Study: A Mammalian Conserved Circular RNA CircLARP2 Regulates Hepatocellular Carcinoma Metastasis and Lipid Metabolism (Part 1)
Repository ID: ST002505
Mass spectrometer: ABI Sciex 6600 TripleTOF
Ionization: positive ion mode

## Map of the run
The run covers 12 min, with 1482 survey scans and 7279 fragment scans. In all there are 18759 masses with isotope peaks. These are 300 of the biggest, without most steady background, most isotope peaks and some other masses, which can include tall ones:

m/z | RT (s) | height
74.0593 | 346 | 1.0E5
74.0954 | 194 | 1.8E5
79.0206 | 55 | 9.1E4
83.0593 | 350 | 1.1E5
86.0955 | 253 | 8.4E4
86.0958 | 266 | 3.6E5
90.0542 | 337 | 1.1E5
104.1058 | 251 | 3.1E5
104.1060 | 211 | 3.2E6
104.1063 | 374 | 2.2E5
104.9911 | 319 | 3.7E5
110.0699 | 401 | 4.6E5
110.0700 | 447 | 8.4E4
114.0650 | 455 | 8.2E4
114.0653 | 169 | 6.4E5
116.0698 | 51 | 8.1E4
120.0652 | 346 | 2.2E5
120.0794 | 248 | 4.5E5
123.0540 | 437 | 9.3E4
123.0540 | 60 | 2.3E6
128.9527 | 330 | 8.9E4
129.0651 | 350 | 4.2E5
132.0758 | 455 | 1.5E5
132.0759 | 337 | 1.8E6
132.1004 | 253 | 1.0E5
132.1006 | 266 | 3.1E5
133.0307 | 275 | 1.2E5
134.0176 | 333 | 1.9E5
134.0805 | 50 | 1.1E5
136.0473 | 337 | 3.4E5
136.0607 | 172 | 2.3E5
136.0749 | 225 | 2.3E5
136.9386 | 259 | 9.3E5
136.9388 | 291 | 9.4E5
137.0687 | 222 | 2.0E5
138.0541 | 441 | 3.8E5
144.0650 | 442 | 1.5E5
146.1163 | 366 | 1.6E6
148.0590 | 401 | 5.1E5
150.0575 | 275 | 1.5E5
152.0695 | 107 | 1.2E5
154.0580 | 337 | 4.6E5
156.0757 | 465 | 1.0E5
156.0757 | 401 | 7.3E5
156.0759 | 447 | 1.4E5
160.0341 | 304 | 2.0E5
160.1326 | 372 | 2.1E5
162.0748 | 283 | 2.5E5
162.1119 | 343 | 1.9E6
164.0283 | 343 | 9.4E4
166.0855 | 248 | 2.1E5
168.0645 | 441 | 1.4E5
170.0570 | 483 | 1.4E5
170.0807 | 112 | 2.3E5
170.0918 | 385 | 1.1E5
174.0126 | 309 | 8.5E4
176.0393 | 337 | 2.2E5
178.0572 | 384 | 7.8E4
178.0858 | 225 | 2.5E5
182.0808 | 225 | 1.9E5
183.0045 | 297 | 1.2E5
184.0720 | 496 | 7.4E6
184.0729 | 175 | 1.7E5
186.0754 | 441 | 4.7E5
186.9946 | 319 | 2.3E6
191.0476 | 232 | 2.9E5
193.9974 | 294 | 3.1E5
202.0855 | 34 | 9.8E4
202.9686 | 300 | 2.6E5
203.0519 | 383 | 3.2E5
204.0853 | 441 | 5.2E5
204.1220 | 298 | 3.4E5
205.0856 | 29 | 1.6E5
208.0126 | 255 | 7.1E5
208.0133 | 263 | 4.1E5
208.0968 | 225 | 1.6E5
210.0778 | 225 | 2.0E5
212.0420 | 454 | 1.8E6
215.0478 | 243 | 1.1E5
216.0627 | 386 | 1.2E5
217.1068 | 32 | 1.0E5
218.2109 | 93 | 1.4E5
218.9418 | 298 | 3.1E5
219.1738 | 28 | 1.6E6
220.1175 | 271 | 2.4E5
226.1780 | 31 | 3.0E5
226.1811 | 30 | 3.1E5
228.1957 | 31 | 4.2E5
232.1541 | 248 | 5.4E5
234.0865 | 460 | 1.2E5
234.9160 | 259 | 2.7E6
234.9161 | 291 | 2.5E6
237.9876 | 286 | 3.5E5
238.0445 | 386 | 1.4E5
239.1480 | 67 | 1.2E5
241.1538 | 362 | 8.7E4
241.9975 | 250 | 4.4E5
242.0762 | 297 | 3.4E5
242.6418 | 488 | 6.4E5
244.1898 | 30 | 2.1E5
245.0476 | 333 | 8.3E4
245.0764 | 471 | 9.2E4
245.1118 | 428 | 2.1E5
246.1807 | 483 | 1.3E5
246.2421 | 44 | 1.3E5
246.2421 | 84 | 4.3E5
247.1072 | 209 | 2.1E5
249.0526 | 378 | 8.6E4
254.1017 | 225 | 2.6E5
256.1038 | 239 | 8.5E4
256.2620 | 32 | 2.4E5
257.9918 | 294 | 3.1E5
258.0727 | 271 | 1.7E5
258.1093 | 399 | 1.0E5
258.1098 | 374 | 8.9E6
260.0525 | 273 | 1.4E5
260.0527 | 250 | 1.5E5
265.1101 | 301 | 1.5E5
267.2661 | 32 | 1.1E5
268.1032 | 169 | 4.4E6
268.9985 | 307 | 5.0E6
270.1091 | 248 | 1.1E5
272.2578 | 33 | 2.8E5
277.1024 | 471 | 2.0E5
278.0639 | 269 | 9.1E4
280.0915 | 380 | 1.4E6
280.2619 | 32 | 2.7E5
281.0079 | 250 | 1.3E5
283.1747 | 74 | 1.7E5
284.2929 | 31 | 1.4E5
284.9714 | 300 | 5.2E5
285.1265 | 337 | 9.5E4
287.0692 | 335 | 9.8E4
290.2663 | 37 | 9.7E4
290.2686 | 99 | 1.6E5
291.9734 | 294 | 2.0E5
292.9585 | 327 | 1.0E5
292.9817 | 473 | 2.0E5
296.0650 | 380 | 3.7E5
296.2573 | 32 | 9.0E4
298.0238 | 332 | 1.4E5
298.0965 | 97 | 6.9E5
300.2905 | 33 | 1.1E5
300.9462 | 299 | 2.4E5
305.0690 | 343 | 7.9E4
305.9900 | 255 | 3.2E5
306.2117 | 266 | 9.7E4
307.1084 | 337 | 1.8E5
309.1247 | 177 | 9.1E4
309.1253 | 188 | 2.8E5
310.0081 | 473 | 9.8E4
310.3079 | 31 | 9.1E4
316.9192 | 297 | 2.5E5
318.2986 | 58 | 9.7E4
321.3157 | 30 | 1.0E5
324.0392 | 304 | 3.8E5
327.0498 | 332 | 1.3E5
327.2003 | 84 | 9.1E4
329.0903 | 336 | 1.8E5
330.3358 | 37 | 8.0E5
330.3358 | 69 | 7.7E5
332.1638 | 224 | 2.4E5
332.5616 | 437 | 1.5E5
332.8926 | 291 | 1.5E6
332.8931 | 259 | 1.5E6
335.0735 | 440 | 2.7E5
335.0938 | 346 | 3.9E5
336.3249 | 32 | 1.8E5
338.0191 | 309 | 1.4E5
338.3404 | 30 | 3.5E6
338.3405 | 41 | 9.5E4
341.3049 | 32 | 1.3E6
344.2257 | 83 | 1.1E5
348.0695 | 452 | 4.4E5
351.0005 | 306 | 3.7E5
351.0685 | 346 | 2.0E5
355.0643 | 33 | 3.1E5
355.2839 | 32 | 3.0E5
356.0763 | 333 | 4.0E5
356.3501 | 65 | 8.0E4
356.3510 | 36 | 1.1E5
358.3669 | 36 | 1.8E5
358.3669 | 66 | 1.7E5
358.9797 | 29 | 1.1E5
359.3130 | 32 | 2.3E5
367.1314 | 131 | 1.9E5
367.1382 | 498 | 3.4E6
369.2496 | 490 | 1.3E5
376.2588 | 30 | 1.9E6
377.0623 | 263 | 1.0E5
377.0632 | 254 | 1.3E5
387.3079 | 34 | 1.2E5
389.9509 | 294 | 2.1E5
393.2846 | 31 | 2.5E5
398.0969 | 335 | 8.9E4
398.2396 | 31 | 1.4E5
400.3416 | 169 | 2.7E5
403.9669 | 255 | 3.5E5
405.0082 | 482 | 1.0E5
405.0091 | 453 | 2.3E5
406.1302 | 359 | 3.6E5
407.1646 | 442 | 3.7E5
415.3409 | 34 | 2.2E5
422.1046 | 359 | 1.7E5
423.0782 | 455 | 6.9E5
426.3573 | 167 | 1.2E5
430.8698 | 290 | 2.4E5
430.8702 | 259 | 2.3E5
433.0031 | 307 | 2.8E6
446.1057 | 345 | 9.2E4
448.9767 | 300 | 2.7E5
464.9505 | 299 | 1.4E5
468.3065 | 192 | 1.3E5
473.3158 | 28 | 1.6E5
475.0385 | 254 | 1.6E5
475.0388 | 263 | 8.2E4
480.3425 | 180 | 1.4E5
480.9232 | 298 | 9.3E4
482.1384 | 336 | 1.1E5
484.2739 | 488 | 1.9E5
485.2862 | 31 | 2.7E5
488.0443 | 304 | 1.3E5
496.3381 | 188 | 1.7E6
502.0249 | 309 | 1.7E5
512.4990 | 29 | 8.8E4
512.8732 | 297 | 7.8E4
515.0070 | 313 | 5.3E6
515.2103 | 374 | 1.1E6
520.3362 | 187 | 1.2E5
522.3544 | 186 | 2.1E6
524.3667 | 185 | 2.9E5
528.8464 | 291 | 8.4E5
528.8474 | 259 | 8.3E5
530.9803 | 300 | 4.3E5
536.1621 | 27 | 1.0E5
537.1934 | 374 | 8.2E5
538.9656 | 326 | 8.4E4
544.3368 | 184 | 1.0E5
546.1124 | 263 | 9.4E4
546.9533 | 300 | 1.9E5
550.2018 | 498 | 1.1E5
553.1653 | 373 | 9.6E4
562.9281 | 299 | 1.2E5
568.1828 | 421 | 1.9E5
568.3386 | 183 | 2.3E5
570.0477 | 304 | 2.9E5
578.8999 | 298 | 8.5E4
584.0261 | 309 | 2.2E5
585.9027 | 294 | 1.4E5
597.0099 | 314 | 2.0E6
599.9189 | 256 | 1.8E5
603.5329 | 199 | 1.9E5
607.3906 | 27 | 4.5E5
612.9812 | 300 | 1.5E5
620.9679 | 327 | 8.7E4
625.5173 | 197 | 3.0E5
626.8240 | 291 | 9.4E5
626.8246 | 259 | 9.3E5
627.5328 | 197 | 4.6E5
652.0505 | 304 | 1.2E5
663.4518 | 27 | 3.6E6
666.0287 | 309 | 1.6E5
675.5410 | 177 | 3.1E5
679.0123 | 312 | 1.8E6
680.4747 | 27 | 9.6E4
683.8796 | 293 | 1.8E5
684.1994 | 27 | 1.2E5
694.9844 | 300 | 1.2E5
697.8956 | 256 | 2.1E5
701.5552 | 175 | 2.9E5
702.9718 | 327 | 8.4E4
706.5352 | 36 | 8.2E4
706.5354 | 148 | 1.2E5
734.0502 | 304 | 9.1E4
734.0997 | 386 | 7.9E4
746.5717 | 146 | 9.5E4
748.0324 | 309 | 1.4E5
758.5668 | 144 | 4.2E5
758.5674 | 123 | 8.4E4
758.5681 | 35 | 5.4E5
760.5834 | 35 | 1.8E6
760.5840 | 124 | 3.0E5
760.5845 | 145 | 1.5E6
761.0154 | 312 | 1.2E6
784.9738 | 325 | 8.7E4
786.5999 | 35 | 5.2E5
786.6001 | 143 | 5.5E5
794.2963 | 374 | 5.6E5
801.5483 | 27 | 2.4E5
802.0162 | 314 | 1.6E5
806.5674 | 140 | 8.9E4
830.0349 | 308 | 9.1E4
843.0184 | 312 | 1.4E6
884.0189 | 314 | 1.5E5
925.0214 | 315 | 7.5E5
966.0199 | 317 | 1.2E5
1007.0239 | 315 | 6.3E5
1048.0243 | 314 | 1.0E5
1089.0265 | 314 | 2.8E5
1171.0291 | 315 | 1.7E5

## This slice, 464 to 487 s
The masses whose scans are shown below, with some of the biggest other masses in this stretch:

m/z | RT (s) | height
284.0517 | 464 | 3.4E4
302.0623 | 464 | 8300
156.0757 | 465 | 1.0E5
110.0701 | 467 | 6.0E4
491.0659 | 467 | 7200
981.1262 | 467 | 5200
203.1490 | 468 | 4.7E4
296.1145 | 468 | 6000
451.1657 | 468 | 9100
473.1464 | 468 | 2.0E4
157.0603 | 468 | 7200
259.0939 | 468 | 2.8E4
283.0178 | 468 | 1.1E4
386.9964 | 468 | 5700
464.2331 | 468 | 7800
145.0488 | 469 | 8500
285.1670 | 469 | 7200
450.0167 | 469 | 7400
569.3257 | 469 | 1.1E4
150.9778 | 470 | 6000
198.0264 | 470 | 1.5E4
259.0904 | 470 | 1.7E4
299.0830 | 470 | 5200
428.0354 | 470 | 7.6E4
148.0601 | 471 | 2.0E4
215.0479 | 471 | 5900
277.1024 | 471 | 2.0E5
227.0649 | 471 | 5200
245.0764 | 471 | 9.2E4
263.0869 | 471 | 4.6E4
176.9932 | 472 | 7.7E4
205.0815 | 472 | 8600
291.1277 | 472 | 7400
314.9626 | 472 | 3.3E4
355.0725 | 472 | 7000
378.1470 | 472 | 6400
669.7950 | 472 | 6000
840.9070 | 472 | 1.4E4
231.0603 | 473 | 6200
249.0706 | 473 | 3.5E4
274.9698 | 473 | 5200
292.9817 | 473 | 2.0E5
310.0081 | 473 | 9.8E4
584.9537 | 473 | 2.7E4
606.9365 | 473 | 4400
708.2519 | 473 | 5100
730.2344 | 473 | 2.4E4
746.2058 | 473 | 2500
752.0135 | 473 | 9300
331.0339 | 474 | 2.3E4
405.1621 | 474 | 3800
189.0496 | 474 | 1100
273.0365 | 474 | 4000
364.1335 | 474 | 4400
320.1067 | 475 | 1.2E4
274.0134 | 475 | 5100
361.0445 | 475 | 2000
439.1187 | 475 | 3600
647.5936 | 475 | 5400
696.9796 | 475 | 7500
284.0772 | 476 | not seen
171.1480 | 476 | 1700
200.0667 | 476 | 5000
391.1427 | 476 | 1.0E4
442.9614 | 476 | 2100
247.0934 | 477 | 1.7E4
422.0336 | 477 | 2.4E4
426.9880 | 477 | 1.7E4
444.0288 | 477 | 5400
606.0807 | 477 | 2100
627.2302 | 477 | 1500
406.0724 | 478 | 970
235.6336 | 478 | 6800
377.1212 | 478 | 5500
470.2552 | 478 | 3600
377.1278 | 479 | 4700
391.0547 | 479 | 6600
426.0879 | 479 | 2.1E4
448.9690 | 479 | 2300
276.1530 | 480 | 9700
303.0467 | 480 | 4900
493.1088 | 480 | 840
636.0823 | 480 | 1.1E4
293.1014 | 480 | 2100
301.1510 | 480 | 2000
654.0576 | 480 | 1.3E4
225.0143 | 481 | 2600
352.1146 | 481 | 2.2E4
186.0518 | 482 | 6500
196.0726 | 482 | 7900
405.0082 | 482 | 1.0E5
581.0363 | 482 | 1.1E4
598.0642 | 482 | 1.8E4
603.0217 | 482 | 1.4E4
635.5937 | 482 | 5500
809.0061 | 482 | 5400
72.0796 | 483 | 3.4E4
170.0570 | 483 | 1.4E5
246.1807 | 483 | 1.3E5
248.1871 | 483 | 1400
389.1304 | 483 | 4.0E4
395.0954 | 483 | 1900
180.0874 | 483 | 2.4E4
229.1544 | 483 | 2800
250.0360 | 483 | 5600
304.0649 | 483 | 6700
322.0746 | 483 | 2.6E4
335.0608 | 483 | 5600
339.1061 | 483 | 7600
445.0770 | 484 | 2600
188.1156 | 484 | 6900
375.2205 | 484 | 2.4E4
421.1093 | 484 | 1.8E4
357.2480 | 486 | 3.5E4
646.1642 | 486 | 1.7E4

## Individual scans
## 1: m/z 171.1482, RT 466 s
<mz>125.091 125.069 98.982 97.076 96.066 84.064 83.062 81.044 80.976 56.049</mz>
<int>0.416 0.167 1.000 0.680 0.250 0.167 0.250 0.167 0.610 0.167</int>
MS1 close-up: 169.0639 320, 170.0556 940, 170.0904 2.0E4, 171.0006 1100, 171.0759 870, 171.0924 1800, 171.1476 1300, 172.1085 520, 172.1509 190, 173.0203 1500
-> Tentative composition C9H19N2O+. This ion alone may not settle the call. Some main peaks are unassigned, so the spectrum may be mixed. The spectrum may be mixed.

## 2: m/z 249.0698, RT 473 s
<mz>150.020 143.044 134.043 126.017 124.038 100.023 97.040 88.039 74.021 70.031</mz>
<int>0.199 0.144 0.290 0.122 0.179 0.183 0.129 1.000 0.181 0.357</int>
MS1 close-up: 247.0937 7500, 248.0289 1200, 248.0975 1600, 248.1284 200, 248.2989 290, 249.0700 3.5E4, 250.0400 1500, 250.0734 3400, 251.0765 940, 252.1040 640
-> By mass alone: 143.044 C5H7N2O3+, 97.040 C4H5N2O+, 88.039 C3H6NO2+. No confident formula. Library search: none.

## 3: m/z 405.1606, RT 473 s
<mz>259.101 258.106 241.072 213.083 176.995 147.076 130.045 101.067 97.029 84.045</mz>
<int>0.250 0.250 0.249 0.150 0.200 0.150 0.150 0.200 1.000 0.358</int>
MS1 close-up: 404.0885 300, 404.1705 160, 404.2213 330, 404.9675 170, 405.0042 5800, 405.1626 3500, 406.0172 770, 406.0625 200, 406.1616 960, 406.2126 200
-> By mass alone: 84.045 C4H6NO+. No confident formula. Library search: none. The spectrum may be mixed.

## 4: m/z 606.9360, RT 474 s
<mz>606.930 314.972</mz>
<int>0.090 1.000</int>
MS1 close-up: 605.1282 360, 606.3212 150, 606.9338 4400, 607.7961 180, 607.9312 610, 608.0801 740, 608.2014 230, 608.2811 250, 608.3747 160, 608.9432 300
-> Likely inorganic or metal-containing ion.

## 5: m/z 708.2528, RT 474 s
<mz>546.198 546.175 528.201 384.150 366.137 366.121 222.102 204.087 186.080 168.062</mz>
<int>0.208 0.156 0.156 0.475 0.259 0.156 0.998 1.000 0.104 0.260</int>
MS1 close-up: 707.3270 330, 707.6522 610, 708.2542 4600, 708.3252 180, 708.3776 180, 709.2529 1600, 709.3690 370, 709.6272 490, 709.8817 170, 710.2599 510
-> Likely Glycan LNT, CC(=O)NC1C(OC2C(O)C(CO)OC(OC3C(CO)OC(O)C(O)C3O)C2O)OC(CO)C(O)C1OC1OC(CO)C(O)C(O)C1O or a close isomer (C26H45NO21, [M+H]+). Likely class: Organooxygen compounds.
Assigned peaks: 204.087 = C8H14NO5+; 366.137 = C14H24NO10+; 384.150 = C14H26NO11+; 546.198 = C20H36NO16+ (loss of C6H10O5)

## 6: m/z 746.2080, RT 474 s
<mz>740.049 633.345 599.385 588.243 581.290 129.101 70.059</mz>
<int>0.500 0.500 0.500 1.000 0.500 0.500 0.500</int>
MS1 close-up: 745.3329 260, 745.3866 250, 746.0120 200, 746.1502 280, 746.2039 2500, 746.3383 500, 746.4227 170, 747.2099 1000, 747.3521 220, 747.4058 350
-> Elutes with scan 5, and the two masses fit one molecule, C26H45NO21, as [M+H]+ there and [M+K]+ here. So this ion is probably C26H45KNO21+.

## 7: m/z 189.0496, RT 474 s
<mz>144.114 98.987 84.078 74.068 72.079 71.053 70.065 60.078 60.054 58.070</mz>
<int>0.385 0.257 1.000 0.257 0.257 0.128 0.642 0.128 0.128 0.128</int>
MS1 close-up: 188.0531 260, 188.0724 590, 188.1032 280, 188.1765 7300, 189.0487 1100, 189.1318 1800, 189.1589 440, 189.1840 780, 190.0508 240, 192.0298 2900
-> No confident formula. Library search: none. The spectrum may be mixed.

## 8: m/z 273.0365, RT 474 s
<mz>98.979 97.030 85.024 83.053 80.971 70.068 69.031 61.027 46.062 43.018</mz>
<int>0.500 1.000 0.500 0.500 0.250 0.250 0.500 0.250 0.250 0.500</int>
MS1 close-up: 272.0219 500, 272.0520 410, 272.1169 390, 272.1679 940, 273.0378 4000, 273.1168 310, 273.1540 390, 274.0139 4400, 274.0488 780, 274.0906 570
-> Composition C7H14O9P+; not identified further. A better scan would help confirm this. Some main peaks are unassigned, so the spectrum may be mixed.

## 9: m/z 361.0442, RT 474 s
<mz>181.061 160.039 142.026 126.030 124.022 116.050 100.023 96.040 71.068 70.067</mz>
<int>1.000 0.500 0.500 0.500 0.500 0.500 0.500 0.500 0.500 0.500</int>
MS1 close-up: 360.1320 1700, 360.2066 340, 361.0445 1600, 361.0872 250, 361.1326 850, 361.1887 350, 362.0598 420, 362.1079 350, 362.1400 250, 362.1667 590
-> By mass alone: 116.050 C8H6N+. No confident formula. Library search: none. The spectrum may be mixed.

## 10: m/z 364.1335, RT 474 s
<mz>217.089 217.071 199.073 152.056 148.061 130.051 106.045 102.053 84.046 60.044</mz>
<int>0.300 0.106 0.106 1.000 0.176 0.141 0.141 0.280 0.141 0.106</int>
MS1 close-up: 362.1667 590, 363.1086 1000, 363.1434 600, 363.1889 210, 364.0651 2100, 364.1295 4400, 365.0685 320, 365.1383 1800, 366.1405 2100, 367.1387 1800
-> By mass alone: 60.044 C2H6NO+. No confident formula. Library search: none.

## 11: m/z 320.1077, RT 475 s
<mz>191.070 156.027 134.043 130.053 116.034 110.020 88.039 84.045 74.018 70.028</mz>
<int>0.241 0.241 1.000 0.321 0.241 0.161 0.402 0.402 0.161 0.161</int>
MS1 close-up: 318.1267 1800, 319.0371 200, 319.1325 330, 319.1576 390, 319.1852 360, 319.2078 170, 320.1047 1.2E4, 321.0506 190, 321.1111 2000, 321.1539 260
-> By mass alone: 116.034 C4H6NO3+, 88.039 C3H6NO2+, 84.045 C4H6NO+, 70.028 C3H4NO+. No confident formula. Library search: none.

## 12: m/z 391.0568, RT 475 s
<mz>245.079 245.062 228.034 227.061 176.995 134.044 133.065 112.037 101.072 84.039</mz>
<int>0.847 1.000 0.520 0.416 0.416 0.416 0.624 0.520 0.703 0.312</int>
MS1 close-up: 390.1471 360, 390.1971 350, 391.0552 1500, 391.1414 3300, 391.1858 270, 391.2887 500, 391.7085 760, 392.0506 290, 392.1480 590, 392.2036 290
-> By mass alone: 101.072 C4H9N2O+. No confident formula. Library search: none. The spectrum may be mixed.

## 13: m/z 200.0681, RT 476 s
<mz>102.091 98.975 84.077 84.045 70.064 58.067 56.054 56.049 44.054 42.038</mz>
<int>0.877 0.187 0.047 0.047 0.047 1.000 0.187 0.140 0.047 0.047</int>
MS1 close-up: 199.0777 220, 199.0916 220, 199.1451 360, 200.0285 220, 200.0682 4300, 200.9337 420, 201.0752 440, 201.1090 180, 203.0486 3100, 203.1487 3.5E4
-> Tentative composition C5H15NO5P+. The call may need more than this one scan. Some main peaks are unassigned, so the spectrum may be mixed.

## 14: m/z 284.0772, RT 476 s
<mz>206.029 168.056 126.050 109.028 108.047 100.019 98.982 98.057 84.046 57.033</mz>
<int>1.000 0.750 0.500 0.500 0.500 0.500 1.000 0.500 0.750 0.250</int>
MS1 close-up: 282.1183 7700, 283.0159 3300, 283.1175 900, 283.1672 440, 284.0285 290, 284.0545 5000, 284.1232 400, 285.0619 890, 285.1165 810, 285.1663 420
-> Neutral losses: C6H8O6 to 108.047. By mass alone: 57.033 C3H5O+. No confident formula. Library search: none.

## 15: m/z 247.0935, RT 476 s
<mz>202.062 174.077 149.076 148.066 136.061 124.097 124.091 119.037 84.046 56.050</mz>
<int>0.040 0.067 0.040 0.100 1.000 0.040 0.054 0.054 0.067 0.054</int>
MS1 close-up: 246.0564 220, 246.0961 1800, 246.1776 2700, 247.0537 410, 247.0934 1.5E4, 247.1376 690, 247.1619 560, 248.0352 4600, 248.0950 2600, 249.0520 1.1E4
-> Likely formula C10H10N6O2 ([M+H]+, ion C10H11N6O2+).
Assigned peaks: 56.050 = C3H6N+ (loss of C7H5N5O2); 136.061 = C5H6N5+ (loss of C5H5NO2); 174.077 = C8H8N5+ (loss of C2H3NO2)

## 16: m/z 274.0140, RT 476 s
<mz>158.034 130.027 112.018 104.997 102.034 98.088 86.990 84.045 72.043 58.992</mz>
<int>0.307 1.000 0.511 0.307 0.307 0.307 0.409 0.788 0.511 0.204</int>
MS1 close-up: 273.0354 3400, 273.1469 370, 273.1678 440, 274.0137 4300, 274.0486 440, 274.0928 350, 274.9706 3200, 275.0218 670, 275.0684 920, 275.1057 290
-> By mass alone: 102.034 C7H4N+, 84.045 C4H6NO+. No confident formula. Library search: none.

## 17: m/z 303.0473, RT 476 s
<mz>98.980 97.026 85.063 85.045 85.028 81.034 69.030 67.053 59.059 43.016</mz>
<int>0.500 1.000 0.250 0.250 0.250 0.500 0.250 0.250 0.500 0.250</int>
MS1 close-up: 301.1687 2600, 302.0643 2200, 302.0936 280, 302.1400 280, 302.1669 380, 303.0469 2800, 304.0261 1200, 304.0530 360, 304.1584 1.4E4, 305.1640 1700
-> Tentative composition C8H16O10P+. A better scan would help confirm this. Some main peaks are unassigned, so the spectrum may be mixed.

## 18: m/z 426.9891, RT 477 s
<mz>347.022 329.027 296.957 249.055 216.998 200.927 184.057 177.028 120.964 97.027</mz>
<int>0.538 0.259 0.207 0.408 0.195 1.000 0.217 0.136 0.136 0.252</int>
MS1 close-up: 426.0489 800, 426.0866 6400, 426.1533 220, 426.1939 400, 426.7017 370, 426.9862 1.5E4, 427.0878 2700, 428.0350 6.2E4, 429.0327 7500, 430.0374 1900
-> Tentative composition C9H14N2NaO12P2+. Likely class: Pyrimidine nucleotides.
Assigned peaks: 184.057 = C6H11NNaO4+; 296.957 = C7H7O9P2+ (loss of C2H7N2NaO3); 347.022 = C9H13N2NaO9P+ (loss of HPO3)

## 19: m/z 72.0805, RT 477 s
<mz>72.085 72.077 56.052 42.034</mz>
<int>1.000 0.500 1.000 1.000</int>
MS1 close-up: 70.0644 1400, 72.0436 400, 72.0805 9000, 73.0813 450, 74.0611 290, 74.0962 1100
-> Likely formula C4H9N ([M+H]+, ion C4H10N+). A better scan would help confirm this.
Assigned peaks: 42.034 = C2H4N+ (loss of C2H6)

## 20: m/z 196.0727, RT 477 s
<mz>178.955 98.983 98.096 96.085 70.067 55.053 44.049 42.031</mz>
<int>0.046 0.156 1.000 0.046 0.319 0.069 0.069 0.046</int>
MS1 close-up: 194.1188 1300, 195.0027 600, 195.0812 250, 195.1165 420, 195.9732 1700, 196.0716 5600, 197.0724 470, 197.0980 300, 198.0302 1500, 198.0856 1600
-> Neutral losses: H3PO4 to 98.096. By mass alone: 98.096 C6H12N+, 55.053 C4H7+, 44.049 C2H6N+. No confident formula. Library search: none.

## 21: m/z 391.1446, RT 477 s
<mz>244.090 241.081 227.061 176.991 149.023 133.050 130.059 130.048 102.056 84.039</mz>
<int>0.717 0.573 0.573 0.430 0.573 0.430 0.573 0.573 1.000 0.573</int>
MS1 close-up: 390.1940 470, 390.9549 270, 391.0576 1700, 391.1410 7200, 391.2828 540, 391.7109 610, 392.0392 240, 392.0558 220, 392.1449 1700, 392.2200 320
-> By mass alone: 102.056 C4H8NO2+. Ranked ion formulas (unconfirmed): C14H23N4O9+, score 0.17. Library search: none.

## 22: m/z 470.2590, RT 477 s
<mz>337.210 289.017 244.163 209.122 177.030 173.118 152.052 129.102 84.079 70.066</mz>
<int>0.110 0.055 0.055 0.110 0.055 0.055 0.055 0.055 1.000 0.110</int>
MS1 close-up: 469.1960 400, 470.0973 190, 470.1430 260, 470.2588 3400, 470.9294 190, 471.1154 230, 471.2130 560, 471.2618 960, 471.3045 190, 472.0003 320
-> By mass alone: 84.079 C5H10N+, 70.066 C4H8N+. No confident formula. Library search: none.

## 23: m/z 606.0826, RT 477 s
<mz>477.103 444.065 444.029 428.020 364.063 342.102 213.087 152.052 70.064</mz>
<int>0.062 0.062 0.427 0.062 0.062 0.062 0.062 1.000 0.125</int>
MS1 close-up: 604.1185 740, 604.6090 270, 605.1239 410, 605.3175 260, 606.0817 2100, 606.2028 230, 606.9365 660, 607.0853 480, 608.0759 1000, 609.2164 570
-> [M+H]+ of C16H25N5O16P2; a weak lead is Guanosine diphosphate mannose, Nc1nc2c(ncn2C2OC(COP(=O)(O)OP(=O)(O)OC3OC(CO)C(O)C(O)C3O)C(O)C2O)c(=O)[nH]1 or something close to it.

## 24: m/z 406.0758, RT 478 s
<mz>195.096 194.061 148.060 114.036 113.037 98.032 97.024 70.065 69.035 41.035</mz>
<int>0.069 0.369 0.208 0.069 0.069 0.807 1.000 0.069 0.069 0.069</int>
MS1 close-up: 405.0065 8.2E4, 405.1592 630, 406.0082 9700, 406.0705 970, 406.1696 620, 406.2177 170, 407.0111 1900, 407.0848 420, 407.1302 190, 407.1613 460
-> By mass alone: 70.065 C4H8N+, 69.035 C4H5O+. No confident formula. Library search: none.

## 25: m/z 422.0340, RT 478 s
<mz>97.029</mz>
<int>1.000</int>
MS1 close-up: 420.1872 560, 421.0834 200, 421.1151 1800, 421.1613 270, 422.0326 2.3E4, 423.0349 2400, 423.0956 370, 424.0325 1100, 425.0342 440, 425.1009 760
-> Comes out with scan 18, and the two masses fit one molecule, C9H14N2O12P2, as [M+Na]+ there and [M+NH4]+ here. Likely Uridine 5'-diphosphate, O=c1ccn(C2OC(COP(=O)(O)OP(=O)(O)O)C(O)C2O)c(=O)[nH]1 (C9H14N2O12P2, [M+NH4]+).
Assigned peaks: 97.029 = C5H5O2+
Ranked candidates for C9H14N2O12P2 [M+NH4]+: Uridine 5'-diphosphate, O=c1ccn(C2OC(COP(=O)(O)OP(=O)(O)O)C(O)C2O)c(=O)[nH]1: 0.88; none of these: 0.12

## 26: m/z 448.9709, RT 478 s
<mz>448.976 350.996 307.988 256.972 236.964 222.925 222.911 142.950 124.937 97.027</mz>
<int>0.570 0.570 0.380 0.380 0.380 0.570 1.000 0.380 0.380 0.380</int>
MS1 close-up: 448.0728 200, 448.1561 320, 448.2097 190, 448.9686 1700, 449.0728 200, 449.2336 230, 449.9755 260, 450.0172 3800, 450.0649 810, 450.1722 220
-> Elutes with scan 25, and the two masses fit one molecule, C9H14N2O12P2, as [M+NH4]+ there and [M+2Na-H]+ here. Without that clue: Likely inorganic or metal-containing ion.

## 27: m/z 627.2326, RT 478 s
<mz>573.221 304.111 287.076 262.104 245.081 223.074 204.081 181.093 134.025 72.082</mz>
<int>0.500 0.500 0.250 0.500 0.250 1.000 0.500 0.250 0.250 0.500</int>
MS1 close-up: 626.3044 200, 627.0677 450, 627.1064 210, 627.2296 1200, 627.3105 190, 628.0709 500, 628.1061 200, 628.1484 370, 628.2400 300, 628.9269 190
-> By mass alone: 72.082 C4H10N+. No confident formula. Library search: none. The spectrum may be mixed.

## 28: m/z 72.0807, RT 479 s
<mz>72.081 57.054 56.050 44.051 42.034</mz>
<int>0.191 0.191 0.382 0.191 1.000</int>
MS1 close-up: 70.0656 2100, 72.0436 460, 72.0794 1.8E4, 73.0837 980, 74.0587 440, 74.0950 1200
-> Tentative composition C4H10N+. Possibly formed in the source.
Assigned peaks: 42.034 = C2H4N+ (loss of C2H6); 56.050 = C3H6N+ (loss of CH4); 72.081 = C4H10N+ precursor

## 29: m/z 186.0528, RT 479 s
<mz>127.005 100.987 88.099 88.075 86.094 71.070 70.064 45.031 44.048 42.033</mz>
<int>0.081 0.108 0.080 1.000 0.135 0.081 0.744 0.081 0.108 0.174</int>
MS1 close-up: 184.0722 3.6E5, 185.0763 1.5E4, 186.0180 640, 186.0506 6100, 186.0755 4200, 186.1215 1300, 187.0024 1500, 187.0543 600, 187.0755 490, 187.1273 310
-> Tentatively 2-(2-hydroxyethylamino)ethyl dihydrogen phosphate, O=P(O)(O)OCCNCCO (C4H12NO5P, [M+H]+). Likely class: Organic phosphoric acids and derivatives. The spectrum may be mixed.
Assigned peaks: 42.033 = C2H4N+; 88.075 = C4H10NO+ (loss of H3PO4)
Ranked candidates for C4H12NO5P [M+H]+: 2-(2-hydroxyethylamino)ethyl dihydrogen phosphate, O=P(O)(O)OCCNCCO: 0.53; none of these: 0.47

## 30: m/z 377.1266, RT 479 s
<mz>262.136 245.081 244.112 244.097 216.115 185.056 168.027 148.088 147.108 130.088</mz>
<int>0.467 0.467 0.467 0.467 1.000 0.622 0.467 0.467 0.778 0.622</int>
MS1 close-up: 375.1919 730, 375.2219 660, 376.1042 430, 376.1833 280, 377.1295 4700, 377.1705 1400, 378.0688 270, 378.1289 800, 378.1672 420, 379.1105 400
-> No confident formula. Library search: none.

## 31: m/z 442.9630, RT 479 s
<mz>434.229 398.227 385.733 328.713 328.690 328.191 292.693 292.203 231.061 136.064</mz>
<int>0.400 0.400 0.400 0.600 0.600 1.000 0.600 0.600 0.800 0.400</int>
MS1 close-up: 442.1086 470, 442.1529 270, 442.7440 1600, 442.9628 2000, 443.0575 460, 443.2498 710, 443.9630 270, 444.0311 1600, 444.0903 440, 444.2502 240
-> Appears at about the same time as scan 25, and together they fit one molecule, C9H14N2O12P2, as [M+NH4]+ there and [M+K]+ here. So this ion is probably C9H14KN2O12P2+.

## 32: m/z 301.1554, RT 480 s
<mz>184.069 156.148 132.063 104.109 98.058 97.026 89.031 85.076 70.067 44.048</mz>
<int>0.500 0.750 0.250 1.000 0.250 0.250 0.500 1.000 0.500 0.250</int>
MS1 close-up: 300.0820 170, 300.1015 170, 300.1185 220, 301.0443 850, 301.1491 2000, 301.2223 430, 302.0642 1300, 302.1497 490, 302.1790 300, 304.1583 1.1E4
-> By mass alone: 85.076 C4H9N2+. No confident formula. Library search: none.

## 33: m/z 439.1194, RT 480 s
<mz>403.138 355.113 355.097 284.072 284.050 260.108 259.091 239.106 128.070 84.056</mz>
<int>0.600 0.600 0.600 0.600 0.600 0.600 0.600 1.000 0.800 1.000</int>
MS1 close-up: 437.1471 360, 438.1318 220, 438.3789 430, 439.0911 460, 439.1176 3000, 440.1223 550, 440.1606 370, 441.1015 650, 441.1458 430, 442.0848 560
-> No confident formula. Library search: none.

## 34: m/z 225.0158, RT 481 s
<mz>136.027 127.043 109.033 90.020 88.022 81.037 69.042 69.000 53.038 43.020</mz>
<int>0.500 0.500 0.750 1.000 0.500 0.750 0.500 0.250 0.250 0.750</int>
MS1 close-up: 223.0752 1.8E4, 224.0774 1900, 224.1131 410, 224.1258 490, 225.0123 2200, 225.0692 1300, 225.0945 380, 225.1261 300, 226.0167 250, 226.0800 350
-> Tentative composition C6H10O7P+. The call may need more than this one scan. Some main peaks are unassigned, so the spectrum may be mixed.

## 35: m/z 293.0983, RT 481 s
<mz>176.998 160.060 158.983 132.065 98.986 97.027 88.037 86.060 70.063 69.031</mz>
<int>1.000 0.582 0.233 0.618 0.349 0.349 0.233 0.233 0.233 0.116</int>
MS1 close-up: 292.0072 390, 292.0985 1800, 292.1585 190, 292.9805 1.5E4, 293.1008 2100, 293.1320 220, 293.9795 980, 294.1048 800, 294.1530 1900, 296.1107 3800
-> Composition C10H17N2O8+; not identified further. The spectrum may be mixed.

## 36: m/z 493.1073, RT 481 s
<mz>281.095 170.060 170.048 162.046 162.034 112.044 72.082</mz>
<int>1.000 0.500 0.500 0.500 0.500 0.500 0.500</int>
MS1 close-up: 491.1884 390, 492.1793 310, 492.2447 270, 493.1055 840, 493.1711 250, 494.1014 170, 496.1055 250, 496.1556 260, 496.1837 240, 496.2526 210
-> Tentative composition C15H22N6O11P+. The spectrum may be mixed.
Assigned peaks: 72.082 = C4H10N+; 170.060 = C11H8NO+

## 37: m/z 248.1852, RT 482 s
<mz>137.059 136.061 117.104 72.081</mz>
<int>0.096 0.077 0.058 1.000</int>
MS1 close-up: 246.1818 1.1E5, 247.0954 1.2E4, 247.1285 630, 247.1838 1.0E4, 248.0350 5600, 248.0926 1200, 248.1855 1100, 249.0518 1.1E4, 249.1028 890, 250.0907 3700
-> By mass alone: 72.081 C4H10N+. Ranked ion formulas (unconfirmed): C12H26NO4+, score 0.11. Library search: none. The spectrum may be mixed.

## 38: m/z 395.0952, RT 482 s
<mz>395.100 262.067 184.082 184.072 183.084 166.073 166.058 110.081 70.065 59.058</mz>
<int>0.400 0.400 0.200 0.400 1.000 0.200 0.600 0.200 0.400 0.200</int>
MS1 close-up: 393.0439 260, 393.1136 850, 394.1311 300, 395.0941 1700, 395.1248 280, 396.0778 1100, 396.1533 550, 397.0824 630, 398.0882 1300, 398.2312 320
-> By mass alone: 70.065 C4H8N+. No confident formula. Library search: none.

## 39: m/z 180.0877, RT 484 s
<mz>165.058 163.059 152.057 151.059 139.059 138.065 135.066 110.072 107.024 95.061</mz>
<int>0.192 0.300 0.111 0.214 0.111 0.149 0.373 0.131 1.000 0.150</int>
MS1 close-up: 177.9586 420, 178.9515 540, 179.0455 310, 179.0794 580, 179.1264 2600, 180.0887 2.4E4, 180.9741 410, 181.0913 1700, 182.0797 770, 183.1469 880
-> Tentative composition C7H10N5O+.
Assigned peaks: 95.061 = C5H7N2+ (loss of C2H3N3O); 107.024 = C5H3N2O+ (loss of C2H7N3); 110.072 = C5H8N3+ (loss of C2H2N2O); 135.066 = C6H7N4+ (loss of CH3NO); 138.065 = C6H8N3O+ (loss of CH2N2); 152.057 = C5H6N5O+ (loss of C2H4)

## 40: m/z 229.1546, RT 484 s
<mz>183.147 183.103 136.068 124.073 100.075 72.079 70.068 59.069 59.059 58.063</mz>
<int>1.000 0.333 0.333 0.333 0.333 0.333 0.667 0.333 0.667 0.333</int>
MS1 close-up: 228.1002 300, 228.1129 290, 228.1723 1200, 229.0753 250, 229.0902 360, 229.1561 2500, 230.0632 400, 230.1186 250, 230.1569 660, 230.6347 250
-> Tentative composition C11H21N2O3+. Possibly formed in the source. Some main peaks are unassigned, so the spectrum may be mixed.

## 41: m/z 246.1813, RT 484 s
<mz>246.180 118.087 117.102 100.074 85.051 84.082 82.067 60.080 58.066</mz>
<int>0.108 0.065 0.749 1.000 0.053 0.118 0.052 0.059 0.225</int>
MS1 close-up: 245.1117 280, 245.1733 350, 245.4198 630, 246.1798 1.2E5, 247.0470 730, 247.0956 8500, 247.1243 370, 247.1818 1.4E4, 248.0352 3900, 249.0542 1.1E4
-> Composition C11H24N3O3+; not identified further. Likely class: Carboxylic acids and derivatives.
Assigned peaks: 58.066 = C3H8N+ (loss of C8H16N2O3); 60.080 = C3H10N+ (loss of C8H14N2O3); 84.082 = C5H10N+ (loss of C6H14N2O3); 117.102 = C5H13N2O+ (loss of C6H11NO2); 118.087 = C5H12NO2+ (loss of C6H12N2O); 246.180 = C11H24N3O3+ precursor
Ranked candidates for C11H24N3O3 [M]+: C[N+](C)(C)CC(=O)NCCCCC(N)C(=O)O: 0.22; C[N+](C)(C)CC(=O)NC(CCCCN)C(=O)O (in silico): 0.12; none of these: 0.66

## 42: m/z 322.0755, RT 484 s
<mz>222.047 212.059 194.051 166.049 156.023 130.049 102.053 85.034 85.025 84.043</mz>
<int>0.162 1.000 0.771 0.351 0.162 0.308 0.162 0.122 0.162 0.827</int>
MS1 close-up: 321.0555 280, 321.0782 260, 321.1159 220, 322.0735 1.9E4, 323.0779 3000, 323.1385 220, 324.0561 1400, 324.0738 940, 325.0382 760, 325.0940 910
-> Composition C11H16NO10+; not identified further. A better scan would help confirm this.

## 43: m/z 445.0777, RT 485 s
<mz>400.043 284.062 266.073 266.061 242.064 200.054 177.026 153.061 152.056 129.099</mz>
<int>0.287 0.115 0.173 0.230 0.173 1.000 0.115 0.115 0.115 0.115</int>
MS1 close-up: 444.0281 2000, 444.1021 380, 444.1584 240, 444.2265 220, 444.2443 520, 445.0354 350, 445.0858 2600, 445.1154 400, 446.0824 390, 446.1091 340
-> Ranked ion formulas (unconfirmed): C12H22N4O10PS+, score 0.13. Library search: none.

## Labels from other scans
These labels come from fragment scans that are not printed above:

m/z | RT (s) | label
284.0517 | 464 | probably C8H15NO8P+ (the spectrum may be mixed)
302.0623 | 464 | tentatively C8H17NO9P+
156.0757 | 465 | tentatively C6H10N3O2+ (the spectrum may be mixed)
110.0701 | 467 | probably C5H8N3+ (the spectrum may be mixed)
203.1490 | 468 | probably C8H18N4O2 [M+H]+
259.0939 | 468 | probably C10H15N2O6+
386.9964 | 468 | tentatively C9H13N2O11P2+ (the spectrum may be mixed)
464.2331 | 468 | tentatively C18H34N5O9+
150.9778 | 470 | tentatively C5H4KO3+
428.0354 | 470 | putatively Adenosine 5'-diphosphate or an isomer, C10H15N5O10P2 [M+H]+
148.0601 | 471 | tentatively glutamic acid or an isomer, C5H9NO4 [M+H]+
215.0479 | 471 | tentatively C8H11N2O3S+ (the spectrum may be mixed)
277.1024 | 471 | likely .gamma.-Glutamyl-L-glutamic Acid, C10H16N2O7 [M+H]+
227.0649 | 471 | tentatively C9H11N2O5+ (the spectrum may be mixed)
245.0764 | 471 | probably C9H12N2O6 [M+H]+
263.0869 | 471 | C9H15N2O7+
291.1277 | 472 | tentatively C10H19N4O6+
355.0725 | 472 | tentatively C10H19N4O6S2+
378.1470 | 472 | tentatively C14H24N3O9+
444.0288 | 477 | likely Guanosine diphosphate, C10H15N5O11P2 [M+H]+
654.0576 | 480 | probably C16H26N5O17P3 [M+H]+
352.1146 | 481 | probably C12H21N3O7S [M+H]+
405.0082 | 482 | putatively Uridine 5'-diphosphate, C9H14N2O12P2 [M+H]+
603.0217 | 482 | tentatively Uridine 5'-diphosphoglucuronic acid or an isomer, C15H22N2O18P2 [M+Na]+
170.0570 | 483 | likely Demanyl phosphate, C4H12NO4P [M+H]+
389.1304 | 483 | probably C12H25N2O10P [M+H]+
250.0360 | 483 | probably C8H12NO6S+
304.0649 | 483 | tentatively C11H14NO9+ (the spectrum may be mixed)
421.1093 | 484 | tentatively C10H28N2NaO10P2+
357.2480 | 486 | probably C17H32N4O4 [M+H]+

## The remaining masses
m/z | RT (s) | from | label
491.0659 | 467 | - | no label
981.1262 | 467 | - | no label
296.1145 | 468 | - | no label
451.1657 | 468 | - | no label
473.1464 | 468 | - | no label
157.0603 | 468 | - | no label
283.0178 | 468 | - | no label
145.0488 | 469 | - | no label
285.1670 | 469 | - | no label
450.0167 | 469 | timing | probably [M+Na]+ of the molecule that gives 428.0354 (putatively Adenosine 5'-diphosphate or an isomer)
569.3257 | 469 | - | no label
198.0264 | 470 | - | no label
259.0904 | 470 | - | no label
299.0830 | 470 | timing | probably [M+Na]+ of the molecule that gives 277.1024 (likely .gamma.-Glutamyl-L-glutamic Acid)
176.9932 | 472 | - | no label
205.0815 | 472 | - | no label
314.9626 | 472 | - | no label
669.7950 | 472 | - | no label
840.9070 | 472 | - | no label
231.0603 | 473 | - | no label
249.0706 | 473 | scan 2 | no label
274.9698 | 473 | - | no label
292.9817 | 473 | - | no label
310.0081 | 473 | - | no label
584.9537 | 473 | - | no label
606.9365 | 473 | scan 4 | probably an inorganic or metal-containing ion
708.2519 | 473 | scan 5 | likely Glycan LNT or an isomer, C26H45NO21 [M+H]+
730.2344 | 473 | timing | probably [M+Na]+ of the molecule that gives 708.2519 (likely Glycan LNT or an isomer)
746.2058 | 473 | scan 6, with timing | probably [M+K]+ of the molecule that gives 708.2519 (likely Glycan LNT or an isomer)
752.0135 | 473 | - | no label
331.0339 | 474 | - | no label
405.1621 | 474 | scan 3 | no label
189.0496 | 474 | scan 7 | no label
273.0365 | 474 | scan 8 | probably C7H14O9P+ (the spectrum may be mixed)
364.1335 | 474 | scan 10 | no label
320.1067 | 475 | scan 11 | no label
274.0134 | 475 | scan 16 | no label
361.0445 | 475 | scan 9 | no label
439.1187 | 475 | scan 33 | no label
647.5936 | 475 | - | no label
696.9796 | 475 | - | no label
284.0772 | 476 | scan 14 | no label
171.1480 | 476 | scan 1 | tentatively C9H19N2O+ (the spectrum may be mixed)
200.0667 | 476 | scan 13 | tentatively C5H15NO5P+ (the spectrum may be mixed)
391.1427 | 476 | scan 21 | no label
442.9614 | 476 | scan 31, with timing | probably [M+K]+ of the molecule that gives 422.0336 (likely Uridine 5'-diphosphate)
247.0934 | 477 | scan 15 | probably C10H10N6O2 [M+H]+
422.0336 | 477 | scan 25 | likely Uridine 5'-diphosphate, C9H14N2O12P2 [M+NH4]+
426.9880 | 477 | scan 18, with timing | probably [M+Na]+ of the molecule that gives 422.0336 (likely Uridine 5'-diphosphate)
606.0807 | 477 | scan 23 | tentatively Guanosine diphosphate mannose or an isomer, C16H25N5O16P2 [M+H]+
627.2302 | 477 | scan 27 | no label
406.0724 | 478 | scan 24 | no label
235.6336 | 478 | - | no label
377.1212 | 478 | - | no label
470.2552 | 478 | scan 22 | no label
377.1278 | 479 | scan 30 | no label
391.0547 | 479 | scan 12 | no label
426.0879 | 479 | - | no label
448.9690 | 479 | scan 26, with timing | probably [M+2Na-H]+ of the molecule that gives 422.0336 (likely Uridine 5'-diphosphate)
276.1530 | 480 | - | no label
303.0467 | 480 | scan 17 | tentatively C8H16O10P+ (the spectrum may be mixed)
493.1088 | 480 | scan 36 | tentatively C15H22N6O11P+ (the spectrum may be mixed)
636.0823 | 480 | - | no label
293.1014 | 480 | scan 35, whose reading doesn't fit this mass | no label
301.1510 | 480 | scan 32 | no label
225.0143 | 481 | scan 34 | tentatively C6H10O7P+ (the spectrum may be mixed)
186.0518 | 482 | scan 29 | tentatively 2-(2-hydroxyethylamino)ethyl dihydrogen phosphate, C4H12NO5P [M+H]+ (the spectrum may be mixed)
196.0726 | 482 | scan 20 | no label
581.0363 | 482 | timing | probably [M+H]+ of the molecule that gives 603.0217 (tentatively Uridine 5'-diphosphoglucuronic acid or an isomer)
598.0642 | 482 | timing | probably [M+NH4]+ of the molecule that gives 603.0217 (tentatively Uridine 5'-diphosphoglucuronic acid or an isomer)
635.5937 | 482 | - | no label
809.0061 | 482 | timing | probably [2M+H]+ of the molecule that gives 405.0082 (putatively Uridine 5'-diphosphate)
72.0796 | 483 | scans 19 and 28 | probably C4H9N [M+H]+
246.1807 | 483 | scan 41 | C11H24N3O3+
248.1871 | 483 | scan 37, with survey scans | probably an isotope peak of 246.1807
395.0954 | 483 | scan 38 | no label
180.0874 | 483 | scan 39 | tentatively C7H10N5O+
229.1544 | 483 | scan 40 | tentatively C11H21N2O3+ (the spectrum may be mixed)
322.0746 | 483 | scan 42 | probably C11H16NO10+
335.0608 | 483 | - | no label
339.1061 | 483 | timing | probably [2M+H]+ of the molecule that gives 170.0570 (likely Demanyl phosphate)
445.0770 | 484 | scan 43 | no label
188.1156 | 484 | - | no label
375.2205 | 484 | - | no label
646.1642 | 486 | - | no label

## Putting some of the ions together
- At 470 s, 2 masses probably come from one molecule, putatively Adenosine 5'-diphosphate or an isomer (C10H15N5O10P2): 428.0354 [M+H]+ and 450.0167 [M+Na]+.
- At 471 s, 2 masses probably come from one molecule, likely .gamma.-Glutamyl-L-glutamic Acid (C10H16N2O7): 277.1024 [M+H]+ and 299.0830 [M+Na]+.
- At 473 s, 3 masses probably come from one molecule, likely Glycan LNT or an isomer (C26H45NO21): 708.2519 [M+H]+, 730.2344 [M+Na]+ and 746.2058 [M+K]+.
- At 477 s, 4 masses probably come from one molecule, likely Uridine 5'-diphosphate (C9H14N2O12P2): 422.0336 [M+NH4]+, 426.9880 [M+Na]+, 442.9614 [M+K]+ and 448.9690 [M+2Na-H]+.
- At 482 s, 2 masses probably come from one molecule, putatively Uridine 5'-diphosphate (C9H14N2O12P2): 405.0082 [M+H]+ and 809.0061 [2M+H]+.
- At 482 s, 3 masses probably come from one molecule, tentatively Uridine 5'-diphosphoglucuronic acid or an isomer (C15H22N2O18P2): 603.0217 [M+Na]+, 581.0363 [M+H]+ and 598.0642 [M+NH4]+.
- At 483 s, 2 masses probably come from one molecule, likely Demanyl phosphate (C4H12NO4P): 170.0570 [M+H]+ and 339.1061 [2M+H]+.